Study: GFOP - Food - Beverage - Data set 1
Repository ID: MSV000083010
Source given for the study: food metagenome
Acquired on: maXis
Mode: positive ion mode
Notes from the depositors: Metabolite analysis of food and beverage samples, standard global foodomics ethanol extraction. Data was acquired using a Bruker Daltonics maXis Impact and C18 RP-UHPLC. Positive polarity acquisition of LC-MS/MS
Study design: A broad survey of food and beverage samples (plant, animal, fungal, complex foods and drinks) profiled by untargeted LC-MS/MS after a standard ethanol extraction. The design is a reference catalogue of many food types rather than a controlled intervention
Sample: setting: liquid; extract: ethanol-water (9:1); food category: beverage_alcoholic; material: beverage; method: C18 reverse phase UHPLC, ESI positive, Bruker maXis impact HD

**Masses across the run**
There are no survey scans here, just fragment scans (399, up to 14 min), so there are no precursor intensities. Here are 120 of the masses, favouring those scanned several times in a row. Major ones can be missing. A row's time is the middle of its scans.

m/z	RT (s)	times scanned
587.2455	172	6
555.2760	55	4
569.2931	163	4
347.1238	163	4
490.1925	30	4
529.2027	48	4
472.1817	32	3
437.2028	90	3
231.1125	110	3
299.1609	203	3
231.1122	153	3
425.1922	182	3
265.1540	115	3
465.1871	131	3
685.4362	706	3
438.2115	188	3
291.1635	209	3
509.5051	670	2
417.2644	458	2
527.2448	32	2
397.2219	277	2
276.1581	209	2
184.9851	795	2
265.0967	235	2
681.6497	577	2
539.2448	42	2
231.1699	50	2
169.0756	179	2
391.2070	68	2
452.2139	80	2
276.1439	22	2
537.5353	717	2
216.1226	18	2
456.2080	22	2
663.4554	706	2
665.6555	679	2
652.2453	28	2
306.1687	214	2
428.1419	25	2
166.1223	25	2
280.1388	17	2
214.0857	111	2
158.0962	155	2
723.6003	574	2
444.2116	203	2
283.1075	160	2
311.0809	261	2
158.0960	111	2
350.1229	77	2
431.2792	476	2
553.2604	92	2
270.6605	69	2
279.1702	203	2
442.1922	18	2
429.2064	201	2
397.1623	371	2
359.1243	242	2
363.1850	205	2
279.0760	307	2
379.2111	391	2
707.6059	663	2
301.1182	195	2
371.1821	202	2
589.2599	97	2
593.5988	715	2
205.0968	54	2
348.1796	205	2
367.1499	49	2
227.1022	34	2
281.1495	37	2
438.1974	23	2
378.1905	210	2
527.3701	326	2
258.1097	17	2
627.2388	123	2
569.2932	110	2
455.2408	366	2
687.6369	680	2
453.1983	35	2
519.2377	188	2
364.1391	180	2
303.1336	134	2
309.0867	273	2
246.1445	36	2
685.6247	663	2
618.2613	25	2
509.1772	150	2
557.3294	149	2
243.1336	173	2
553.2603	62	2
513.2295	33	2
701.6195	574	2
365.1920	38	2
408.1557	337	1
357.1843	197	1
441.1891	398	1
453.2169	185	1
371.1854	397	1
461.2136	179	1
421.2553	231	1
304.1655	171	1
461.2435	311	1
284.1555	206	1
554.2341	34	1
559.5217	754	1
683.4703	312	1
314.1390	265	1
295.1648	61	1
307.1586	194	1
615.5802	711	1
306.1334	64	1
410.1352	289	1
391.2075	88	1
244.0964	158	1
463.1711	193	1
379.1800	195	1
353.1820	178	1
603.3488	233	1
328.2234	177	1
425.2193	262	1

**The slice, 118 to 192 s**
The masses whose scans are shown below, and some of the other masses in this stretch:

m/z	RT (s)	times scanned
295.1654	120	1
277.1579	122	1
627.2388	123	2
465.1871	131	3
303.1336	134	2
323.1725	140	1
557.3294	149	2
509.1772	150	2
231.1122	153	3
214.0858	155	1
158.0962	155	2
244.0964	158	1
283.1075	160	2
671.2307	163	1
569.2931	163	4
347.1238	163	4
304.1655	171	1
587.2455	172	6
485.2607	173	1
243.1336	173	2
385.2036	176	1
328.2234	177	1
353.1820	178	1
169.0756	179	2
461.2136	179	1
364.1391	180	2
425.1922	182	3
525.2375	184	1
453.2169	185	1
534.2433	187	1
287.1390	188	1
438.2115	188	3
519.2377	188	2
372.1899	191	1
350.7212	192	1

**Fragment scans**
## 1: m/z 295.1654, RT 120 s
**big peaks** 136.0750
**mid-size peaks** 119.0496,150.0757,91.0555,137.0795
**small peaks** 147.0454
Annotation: H-Tyr-Leu-OH, CC(C)CC(NC(=O)C(N)Cc1ccc(O)cc1)C(=O)O or a close isomer (C15H22N2O4, [M+H]+). (p = 0.95). Likely class: Carboxylic acids and derivatives.
Peak assignments:
- 119.0496 C8H7O+ (loss of C7H16N2O3)
- 136.0750 C8H10NO+ (loss of C7H13NO3)
- 150.0757 C5H12NO4+ (loss of C10H11N)
Ranked candidates for C15H22N2O4 [M+H]+:
- H-Tyr-Leu-OH, CC(C)CC(NC(=O)C(N)Cc1ccc(O)cc1)C(=O)O (0.40)
- H-Tyr-Ile-OH, CCC(C)C(NC(=O)C(N)Cc1ccc(O)cc1)C(=O)O (0.09)
- other (0.51)

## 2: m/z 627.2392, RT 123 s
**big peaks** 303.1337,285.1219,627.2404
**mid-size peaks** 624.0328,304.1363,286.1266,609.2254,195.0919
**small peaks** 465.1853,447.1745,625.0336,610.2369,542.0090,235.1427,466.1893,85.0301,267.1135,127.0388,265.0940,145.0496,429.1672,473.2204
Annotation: Ion formula probably C28H39N2O14+. (p = 0.80).
Peak assignments:
- 195.0919 C13H11N2+
- 285.1219 C16H17N2O3+
- 303.1337 C16H19N2O4+
- 447.1745 C22H27N2O8+ (loss of C6H12O6)
- 465.1853 C22H29N2O9+ (loss of C6H10O5)
- 609.2254 C28H37N2O13+ (loss of H2O)
- 627.2404 C28H39N2O14+ precursor

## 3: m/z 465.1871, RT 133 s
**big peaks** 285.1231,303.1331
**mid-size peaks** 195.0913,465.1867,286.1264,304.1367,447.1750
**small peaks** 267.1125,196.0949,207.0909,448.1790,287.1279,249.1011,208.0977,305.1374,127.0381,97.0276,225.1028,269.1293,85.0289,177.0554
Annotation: Ion C22H29N2O9+, likely [M+H]+ of C22H28N2O9; structure open. (p = 0.96). Likely class: Harmala alkaloids.
Peak assignments:
- 195.0913 C13H11N2+
- 207.0909 C14H11N2+
- 267.1125 C16H15N2O2+ (loss of C6H14O7)
- 285.1231 C16H17N2O3+ (loss of C6H12O6)
- 303.1331 C16H19N2O4+ (loss of C6H10O5)
- 447.1750 C22H27N2O8+ (loss of H2O)
- 465.1867 C22H29N2O9+ precursor

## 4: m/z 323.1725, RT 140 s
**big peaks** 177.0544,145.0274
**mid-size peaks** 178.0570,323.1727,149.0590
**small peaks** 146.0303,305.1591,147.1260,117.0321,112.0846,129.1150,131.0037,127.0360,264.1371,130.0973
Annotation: Level 3: related to the [M+H]+ ion of Feruloyl agmatine, COc1cc(C=CC(=O)NCCCCN=C(N)N)ccc1O, with +O (+15.9949 Da). Ion C15H23N4O4+, neutral C15H22N4O4. The formula is firmer than the structure.
Peak assignments:
- 130.0973 C5H12N3O+ (loss of C10H11NO3)
- 145.0274 C9H5O2+ (loss of C6H18N4O2)
- 149.0590 C9H9O2+ (loss of C6H14N4O2)
- 177.0544 C10H9O3+ (loss of C5H14N4O)
- 323.1727 C15H23N4O4+ precursor

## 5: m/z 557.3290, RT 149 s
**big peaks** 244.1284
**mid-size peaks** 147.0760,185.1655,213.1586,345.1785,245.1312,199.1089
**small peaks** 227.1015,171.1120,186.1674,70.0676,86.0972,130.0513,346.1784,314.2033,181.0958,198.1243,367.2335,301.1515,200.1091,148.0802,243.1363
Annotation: Ion C25H45N6O8+, likely [M+H]+ of C25H44N6O8; structure open. (p = 0.99). Likely class: Polypeptides.
Peak assignments:
- 147.0760 C5H11N2O3+
- 171.1120 C8H15N2O2+
- 185.1655 C10H21N2O+
- 199.1089 C9H15N2O3+
- 213.1586 C11H21N2O2+
- 227.1015 C10H15N2O4+
- 244.1284 C10H18N3O4+

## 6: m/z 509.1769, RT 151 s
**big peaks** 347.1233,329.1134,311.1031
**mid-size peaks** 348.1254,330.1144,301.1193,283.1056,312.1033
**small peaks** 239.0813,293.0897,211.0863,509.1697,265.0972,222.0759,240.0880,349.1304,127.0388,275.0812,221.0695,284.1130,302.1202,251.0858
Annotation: Neutral losses: C6H10O5 to 347.1233, C6H12O6 to 329.1134. No confident formula. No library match.

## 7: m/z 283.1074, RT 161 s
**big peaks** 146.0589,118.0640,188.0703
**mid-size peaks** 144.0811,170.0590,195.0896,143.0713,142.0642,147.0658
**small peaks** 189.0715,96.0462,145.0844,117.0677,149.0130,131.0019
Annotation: Ion formula C16H15N2O3+; adduct and structure open. (p = 0.94).
Peak assignments:
- 118.0640 C8H8N+ (loss of C8H7NO3)
- 142.0642 C10H8N+ (loss of C6H7NO3)
- 144.0811 C10H10N+ (loss of C6H5NO3)
- 146.0589 C9H8NO+ (loss of C7H7NO2)
- 170.0590 C11H8NO+ (loss of C5H7NO2)
- 188.0703 C11H10NO2+ (loss of C5H5NO)

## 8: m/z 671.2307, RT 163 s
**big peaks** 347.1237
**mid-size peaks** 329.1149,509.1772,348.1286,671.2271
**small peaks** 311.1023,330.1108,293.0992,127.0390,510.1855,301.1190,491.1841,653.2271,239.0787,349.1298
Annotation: Neutral losses: C6H10O5 to 509.1772, C12H20O10 to 347.1237. No confident formula. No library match.

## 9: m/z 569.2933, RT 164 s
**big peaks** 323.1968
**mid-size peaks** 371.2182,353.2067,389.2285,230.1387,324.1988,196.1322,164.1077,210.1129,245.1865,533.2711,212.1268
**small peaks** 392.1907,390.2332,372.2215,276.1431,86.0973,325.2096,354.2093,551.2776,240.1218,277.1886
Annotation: Neutral losses: 2 H2O to 533.2711, C6H12O6 to 389.2285, C12H20O10 to 245.1865. Small ions: 164.1077 C10H14NO+, 86.0973 C5H12N+. No confident formula. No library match.

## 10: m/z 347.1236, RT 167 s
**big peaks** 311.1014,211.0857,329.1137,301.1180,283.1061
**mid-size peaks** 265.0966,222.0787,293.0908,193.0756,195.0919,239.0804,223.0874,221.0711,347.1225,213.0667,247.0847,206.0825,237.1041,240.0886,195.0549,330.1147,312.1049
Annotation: Ion C17H19N2O6+, likely [M+H]+ of C17H18N2O6; structure open. (p = 0.99).
Peak assignments:
- 193.0756 C13H9N2+ (loss of C4H10O6)
- 195.0549 C12H7N2O+ (loss of C5H12O5)
- 195.0919 C13H11N2+ (loss of C4H8O6)
- 206.0825 C11H12NO3+ (loss of C6H7NO3)
- 211.0857 C13H11N2O+ (loss of C4H8O5)
- 213.0667 C12H9N2O2+ (loss of C5H10O4)
- 221.0711 C14H9N2O+
- 222.0787 C14H10N2O+•
- 223.0874 C14H11N2O+ (loss of C3H8O5)
- 239.0804 C14H11N2O2+ (loss of C3H8O4)
- 240.0886 C14H12N2O2+•
- 247.0847 C16H11N2O+
- 265.0966 C16H13N2O2+
- 283.1061 C16H15N2O3+ (loss of CH2O2 + H2O)
- 293.0908 C17H13N2O3+ (loss of 3 H2O)
- 301.1180 C16H17N2O4+ (loss of CH2O2)
- 311.1014 C17H15N2O4+ (loss of 2 H2O)
- 329.1137 C17H17N2O5+ (loss of H2O)
- 347.1225 C17H19N2O6+ precursor
Ranked candidates for C17H18N2O6 [M+H]+:
- O=C(O)c1cc2c([nH]c3ccccc32)c(C(O)CC(O)C(O)CO)n1 (in silico) (0.14)
- other (0.86)

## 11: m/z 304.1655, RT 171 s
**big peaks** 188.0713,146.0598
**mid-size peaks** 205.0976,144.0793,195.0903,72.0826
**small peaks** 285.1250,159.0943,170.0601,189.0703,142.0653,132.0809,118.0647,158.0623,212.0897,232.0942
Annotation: Tentatively Val-trp, CC(C)C(N)C(=O)NC(Cc1c[nH]c2ccccc12)C(=O)O or a related isomer (C16H21N3O3, [M+H]+). (p = 0.62). Likely class: Carboxylic acids and derivatives.
Peak assignments:
- 118.0647 C8H8N+ (loss of C8H14N2O3)
- 132.0809 C9H10N+ (loss of C7H12N2O3)
- 142.0653 C10H8N+ (loss of C6H14N2O3)
- 146.0598 C9H8NO+ (loss of C7H14N2O2)
- 170.0601 C11H8NO+ (loss of C5H14N2O2)
- 188.0713 C11H10NO2+ (loss of C5H12N2O)
- 189.0703 C15H9+
- 195.0903 C13H11N2+
- 205.0976 C11H13N2O2+ (loss of C5H9NO)

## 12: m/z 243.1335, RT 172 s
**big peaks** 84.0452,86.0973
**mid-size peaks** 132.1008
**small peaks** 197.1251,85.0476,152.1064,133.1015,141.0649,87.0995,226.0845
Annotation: Ion formula C11H19N2O4+; adduct and structure open. (p = 1.00). Likely class: Carboxylic acids and derivatives.
Peak assignments:
- 84.0452 C4H6NO+ (loss of C7H13NO3)
- 86.0973 C5H12N+ (loss of C6H7NO4)
- 132.1008 C6H14NO2+ (loss of C5H5NO2)

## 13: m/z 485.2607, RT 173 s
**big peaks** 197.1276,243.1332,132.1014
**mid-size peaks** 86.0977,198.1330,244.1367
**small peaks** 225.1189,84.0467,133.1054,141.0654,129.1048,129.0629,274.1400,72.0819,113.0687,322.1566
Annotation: Ion formula probably C22H37N4O8+. (p = 0.90). Likely class: Carboxylic acids and derivatives.
Peak assignments:
- 132.1014 C6H14NO2+
- 141.0654 C6H9N2O2+
- 197.1276 C10H17N2O2+
- 225.1189 C6H17N4O5+
- 243.1332 C11H19N2O4+

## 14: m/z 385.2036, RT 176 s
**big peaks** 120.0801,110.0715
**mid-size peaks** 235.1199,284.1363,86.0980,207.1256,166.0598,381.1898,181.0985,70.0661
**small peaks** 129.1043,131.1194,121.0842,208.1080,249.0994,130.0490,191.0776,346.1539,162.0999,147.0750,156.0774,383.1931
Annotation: Small ions: 120.0801 C8H10N+, 70.0661 C4H8N+. No confident formula. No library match.

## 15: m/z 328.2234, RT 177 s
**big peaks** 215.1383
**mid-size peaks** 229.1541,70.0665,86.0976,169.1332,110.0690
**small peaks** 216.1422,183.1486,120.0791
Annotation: Ion C16H30N3O4+, likely [M+H]+ of C16H29N3O4; structure open. (p = 1.00).
Peak assignments:
- 169.1332 C9H17N2O+ (loss of C7H13NO3)
- 183.1486 C10H19N2O+ (loss of C6H11NO3)
- 215.1383 C10H19N2O3+ (loss of C6H11NO)
- 229.1541 C11H21N2O3+ (loss of C5H9NO)
Ranked candidates for C16H29N3O4 [M+H]+:
- Ile-Pro-Val, CCC(C)C(N)C(=O)N1CCCC1C(=O)NC(C(=O)O)C(C)C (0.29)
- Leu-Pro-Val, CC(C)CC(N)C(=O)N1CCCC1C(=O)NC(C(=O)O)C(C)C (0.10)
- CCC(C)C(NC(=O)C1CCCN1C(=O)C(N)C(C)C)C(=O)O (0.03)
- other (0.58)

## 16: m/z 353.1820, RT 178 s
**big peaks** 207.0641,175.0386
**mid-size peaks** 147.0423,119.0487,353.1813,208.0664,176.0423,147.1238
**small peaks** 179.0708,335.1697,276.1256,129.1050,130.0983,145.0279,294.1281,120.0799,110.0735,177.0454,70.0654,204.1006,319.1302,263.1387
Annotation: Ion C16H25N4O5+, likely [M+H]+ of C16H24N4O5; structure open. (p = 0.98). Likely class: Cinnamic acids and derivatives.
Peak assignments:
- 119.0487 C8H7O+
- 147.0423 C7H5N3O+•
- 147.1238 C5H15N4O+
- 175.0386 C10H7O3+ (loss of C6H18N4O2)
- 179.0708 C10H11O3+ (loss of C6H14N4O2)
- 207.0641 C11H11O4+ (loss of C5H14N4O)
- 335.1697 C16H23N4O4+ (loss of H2O)
- 353.1813 C16H25N4O5+ precursor
Ranked candidates for C16H24N4O5 [M+H]+:
- COc1cc(C=CC(=O)NCCC(O)CN=C(N)N)cc(OC)c1O (in silico) (0.15)
- COc1cc(C=CC(=O)NCC(O)CCN=C(N)N)cc(OC)c1O (in silico) (0.03)
- other (0.82)

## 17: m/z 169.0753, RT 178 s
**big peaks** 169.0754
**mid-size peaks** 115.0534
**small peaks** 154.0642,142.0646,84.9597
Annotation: Ion C11H9N2+, likely [M+H]+ of C11H8N2; structure open. (p = 0.88).
Peak assignments:
- 115.0534 C9H7+ (loss of C2H2N2)
- 142.0646 C10H8N+ (loss of HCN)
- 169.0754 C11H9N2+ precursor
Ranked candidates for C11H8N2 [M+H]+:
- Norharman, c1ccc2c(c1)[nH]c1cnccc12 (0.10)
- Carboline, c1ccc2c(c1)[nH]c1ncccc12 (0.06)
- other (0.84)

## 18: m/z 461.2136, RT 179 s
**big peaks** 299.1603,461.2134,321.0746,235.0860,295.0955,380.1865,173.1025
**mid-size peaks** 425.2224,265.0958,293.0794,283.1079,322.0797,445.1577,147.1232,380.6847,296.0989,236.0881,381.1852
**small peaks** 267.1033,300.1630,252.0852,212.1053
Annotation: Neutral losses: C6H10O5 to 299.1603. Candidate ion formulas, none certain: C21H29N6O6+, score 0.51. The first would be C21H28N6O6 as [M+H]+. If C21H29N6O6+: fragment formulas: 381.1852 C16H25N6O5+, 283.1079 C16H15N2O3+, 267.1033 C6H15N6O6+, 235.0860 C15H11N2O+, 173.1025 C6H13N4O2+, 147.1232 C5H15N4O+. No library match.

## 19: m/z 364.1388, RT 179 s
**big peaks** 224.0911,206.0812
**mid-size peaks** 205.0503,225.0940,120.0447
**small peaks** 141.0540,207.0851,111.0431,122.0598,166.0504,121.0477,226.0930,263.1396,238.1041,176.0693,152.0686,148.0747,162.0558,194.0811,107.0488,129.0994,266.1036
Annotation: Ion formula probably C18H22NO7+. (p = 0.73).
Peak assignments:
- 120.0447 C7H6NO+
- 141.0540 C7H9O3+
- 205.0503 C11H9O4+ (loss of C7H13NO3)
- 206.0812 C11H12NO3+ (loss of C7H10O4)
- 224.0911 C11H14NO4+ (loss of C7H8O3)

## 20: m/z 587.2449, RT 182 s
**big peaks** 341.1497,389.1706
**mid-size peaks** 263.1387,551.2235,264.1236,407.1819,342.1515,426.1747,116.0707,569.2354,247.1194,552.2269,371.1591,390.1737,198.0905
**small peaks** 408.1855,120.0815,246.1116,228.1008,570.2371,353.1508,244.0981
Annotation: Ion formula probably C26H39N2O13+. (p = 0.61).
Peak assignments:
- 116.0707 C5H10NO2+
- 120.0815 C8H10N+
- 198.0905 C13H12NO+
- 228.1008 C14H14NO2+
- 246.1116 C14H16NO3+
- 247.1194 C14H17NO3+•
- 263.1387 C14H19N2O3+
- 264.1236 C14H18NO4+
- 389.1706 C20H25N2O6+ (loss of C6H14O7)
- 407.1819 C20H27N2O7+ (loss of C6H12O6)
- 426.1747 C20H28NO9+ (loss of C6H11NO4)
- 551.2235 C26H35N2O11+ (loss of 2 H2O)
- 569.2354 C26H37N2O12+ (loss of H2O)

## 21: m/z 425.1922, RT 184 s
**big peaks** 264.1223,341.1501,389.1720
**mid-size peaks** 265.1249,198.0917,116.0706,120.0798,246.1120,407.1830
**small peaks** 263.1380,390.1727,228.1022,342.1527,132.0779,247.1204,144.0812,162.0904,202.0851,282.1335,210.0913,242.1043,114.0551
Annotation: Ion C20H29N2O8+, likely [M+H]+ of C20H28N2O8; structure open. (p = 0.99). Likely class: Carboxylic acids and derivatives.
Peak assignments:
- 116.0706 C5H10NO2+
- 120.0798 C8H10N+
- 144.0812 C10H10N+
- 162.0904 C10H12NO+
- 198.0917 C13H12NO+
- 202.0851 C12H12NO2+
- 210.0913 C14H12NO+
- 228.1022 C14H14NO2+ (loss of C6H15NO6)
- 246.1120 C14H16NO3+ (loss of C6H13NO5)
- 263.1380 C14H19N2O3+ (loss of C6H10O5)
- 264.1223 C14H18NO4+ (loss of C6H11NO4)
- 282.1335 C14H20NO5+ (loss of C6H9NO3)
- 341.1501 C19H21N2O4+
- 389.1720 C20H25N2O6+ (loss of 2 H2O)
- 407.1830 C20H27N2O7+ (loss of H2O)
Ranked candidates for C20H28N2O8 [M+H]+:
- O=C(CNC(Cc1ccccc1)C(=O)N1CCCC1C(=O)O)C(O)C(O)C(O)CO (in silico) (0.19)
- O=C(O)C1CCCN1C(=O)C(Cc1ccccc1)NCC1(O)OC(CO)C(O)C1O (in silico) (0.04)
- other (0.77)

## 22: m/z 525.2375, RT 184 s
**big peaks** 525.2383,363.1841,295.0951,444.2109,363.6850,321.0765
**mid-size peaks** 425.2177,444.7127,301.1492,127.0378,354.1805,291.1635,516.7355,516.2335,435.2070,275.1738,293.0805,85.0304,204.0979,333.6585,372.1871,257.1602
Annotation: Neutral losses: C6H10O5 to 363.1841. No confident formula. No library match.

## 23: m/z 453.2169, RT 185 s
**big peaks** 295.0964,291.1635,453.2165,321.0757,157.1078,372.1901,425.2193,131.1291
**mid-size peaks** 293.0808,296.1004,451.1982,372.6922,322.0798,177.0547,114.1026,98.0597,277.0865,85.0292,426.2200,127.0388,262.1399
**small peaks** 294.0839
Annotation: Neutral losses: C6H10O5 to 291.1635. Small ions: 157.1078 C6H13N4O+, 131.1291 C5H15N4+, 85.0292 C4H5O2+. No confident formula. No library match.

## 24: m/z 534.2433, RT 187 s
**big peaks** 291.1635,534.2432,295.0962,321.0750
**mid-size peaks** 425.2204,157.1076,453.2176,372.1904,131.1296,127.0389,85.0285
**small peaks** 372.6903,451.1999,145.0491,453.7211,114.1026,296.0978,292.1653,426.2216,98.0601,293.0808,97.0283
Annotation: Neutral losses: C6H10O5 to 372.1904. Small ions: 157.1076 C6H13N4O+, 131.1296 C5H15N4+, 85.0285 C4H5O2+. No confident formula. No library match.

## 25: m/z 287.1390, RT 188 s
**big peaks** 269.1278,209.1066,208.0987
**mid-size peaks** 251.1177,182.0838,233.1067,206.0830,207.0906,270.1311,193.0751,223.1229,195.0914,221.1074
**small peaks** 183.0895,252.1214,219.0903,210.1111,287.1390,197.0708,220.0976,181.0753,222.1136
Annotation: Ion C16H19N2O3+, likely [M+H]+ of C16H18N2O3; structure open. (p = 1.00). Likely class: Harmala alkaloids.
Peak assignments:
- 181.0753 C12H9N2+ (loss of C4H10O3)
- 182.0838 C12H10N2+•
- 193.0751 C13H9N2+
- 195.0914 C13H11N2+ (loss of C3H8O3)
- 197.0708 C12H9N2O+ (loss of C4H10O2)
- 206.0830 C14H10N2+•
- 207.0906 C14H11N2+
- 208.0987 C14H12N2+•
- 209.1066 C14H13N2+ (loss of C2H6O3)
- 219.0903 C15H11N2+
- 220.0976 C12H14NO3+ (loss of C4H5N)
- 221.1074 C15H13N2+
- 223.1229 C15H15N2+ (loss of CH2O2 + H2O)
- 233.1067 C16H13N2+ (loss of 3 H2O)
- 251.1177 C16H15N2O+ (loss of 2 H2O)
- 269.1278 C16H17N2O2+ (loss of H2O)
- 287.1390 C16H19N2O3+ precursor
Ranked candidates for C16H18N2O3 [M+H]+:
- 5-(9H-pyrido[3,4-b]indol-1-yl)pentane-1,2,5-triol, OCC(O)CCC(O)c1nccc2c1[nH]c1ccccc12 (in silico) (0.07)
- CC(C(O)CO)C(O)c1nccc2c1[nH]c1ccccc12 (in silico) (0.05)
- OCC(O)C(O)CCc1nccc2c1[nH]c1ccccc12 (in silico) (0.03)
- other (0.85)

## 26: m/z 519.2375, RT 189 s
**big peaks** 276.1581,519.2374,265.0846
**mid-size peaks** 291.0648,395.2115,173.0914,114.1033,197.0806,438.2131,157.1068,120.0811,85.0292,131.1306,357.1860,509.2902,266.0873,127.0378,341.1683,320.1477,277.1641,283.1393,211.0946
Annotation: Neutral losses: C6H10O5 to 357.1860. Small ions: 120.0811 C8H10N+, 85.0292 C4H5O2+. No confident formula. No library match.

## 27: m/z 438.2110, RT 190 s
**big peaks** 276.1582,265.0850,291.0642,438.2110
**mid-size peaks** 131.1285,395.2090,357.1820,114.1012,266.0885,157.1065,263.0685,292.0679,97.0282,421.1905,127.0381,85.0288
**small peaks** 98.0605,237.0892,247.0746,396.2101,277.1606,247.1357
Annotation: Ion formula probably C20H33NNaO8+. This ion alone may not settle the call. Much of the strong signal is not assigned to this ion.

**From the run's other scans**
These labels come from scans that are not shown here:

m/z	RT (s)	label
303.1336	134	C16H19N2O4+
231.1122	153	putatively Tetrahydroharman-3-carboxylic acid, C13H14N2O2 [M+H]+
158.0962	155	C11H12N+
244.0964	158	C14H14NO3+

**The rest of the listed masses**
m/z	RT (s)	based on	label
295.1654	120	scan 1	H-Tyr-Leu-OH or an isomer, C15H22N2O4 [M+H]+
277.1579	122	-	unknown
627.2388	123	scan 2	tentatively C28H39N2O14+
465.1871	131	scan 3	probably C22H28N2O9 [M+H]+
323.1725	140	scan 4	probably C15H22N4O4 [M+H]+
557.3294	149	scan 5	probably C25H44N6O8 [M+H]+
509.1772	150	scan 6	unknown
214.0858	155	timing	probably [M+H-NH3]+ of the molecule that gives 231.1122 (putatively Tetrahydroharman-3-carboxylic acid)
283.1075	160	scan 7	C16H15N2O3+
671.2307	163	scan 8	unknown
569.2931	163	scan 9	unknown
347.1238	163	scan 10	probably C17H18N2O6 [M+H]+
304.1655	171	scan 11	tentatively Val-trp or an isomer, C16H21N3O3 [M+H]+
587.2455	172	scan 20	tentatively C26H39N2O13+
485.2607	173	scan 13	tentatively C22H37N4O8+
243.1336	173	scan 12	C11H19N2O4+
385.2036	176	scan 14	unknown
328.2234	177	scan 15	probably C16H29N3O4 [M+H]+
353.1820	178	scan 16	probably C16H24N4O5 [M+H]+
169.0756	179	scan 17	probably C11H8N2 [M+H]+
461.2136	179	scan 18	unknown
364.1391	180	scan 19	tentatively C18H22NO7+
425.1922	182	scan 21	probably C20H28N2O8 [M+H]+
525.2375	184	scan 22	unknown
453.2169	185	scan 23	unknown
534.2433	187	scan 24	unknown
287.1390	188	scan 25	probably C16H18N2O3 [M+H]+
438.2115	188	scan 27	tentatively C20H33NNaO8+ (the spectrum may be mixed)
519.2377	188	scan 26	unknown
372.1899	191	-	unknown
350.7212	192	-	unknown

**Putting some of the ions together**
- At 153 s, 2 masses probably come from one molecule, putatively Tetrahydroharman-3-carboxylic acid (C13H14N2O2): 231.1122 [M+H]+ and 214.0858 [M+H-NH3]+.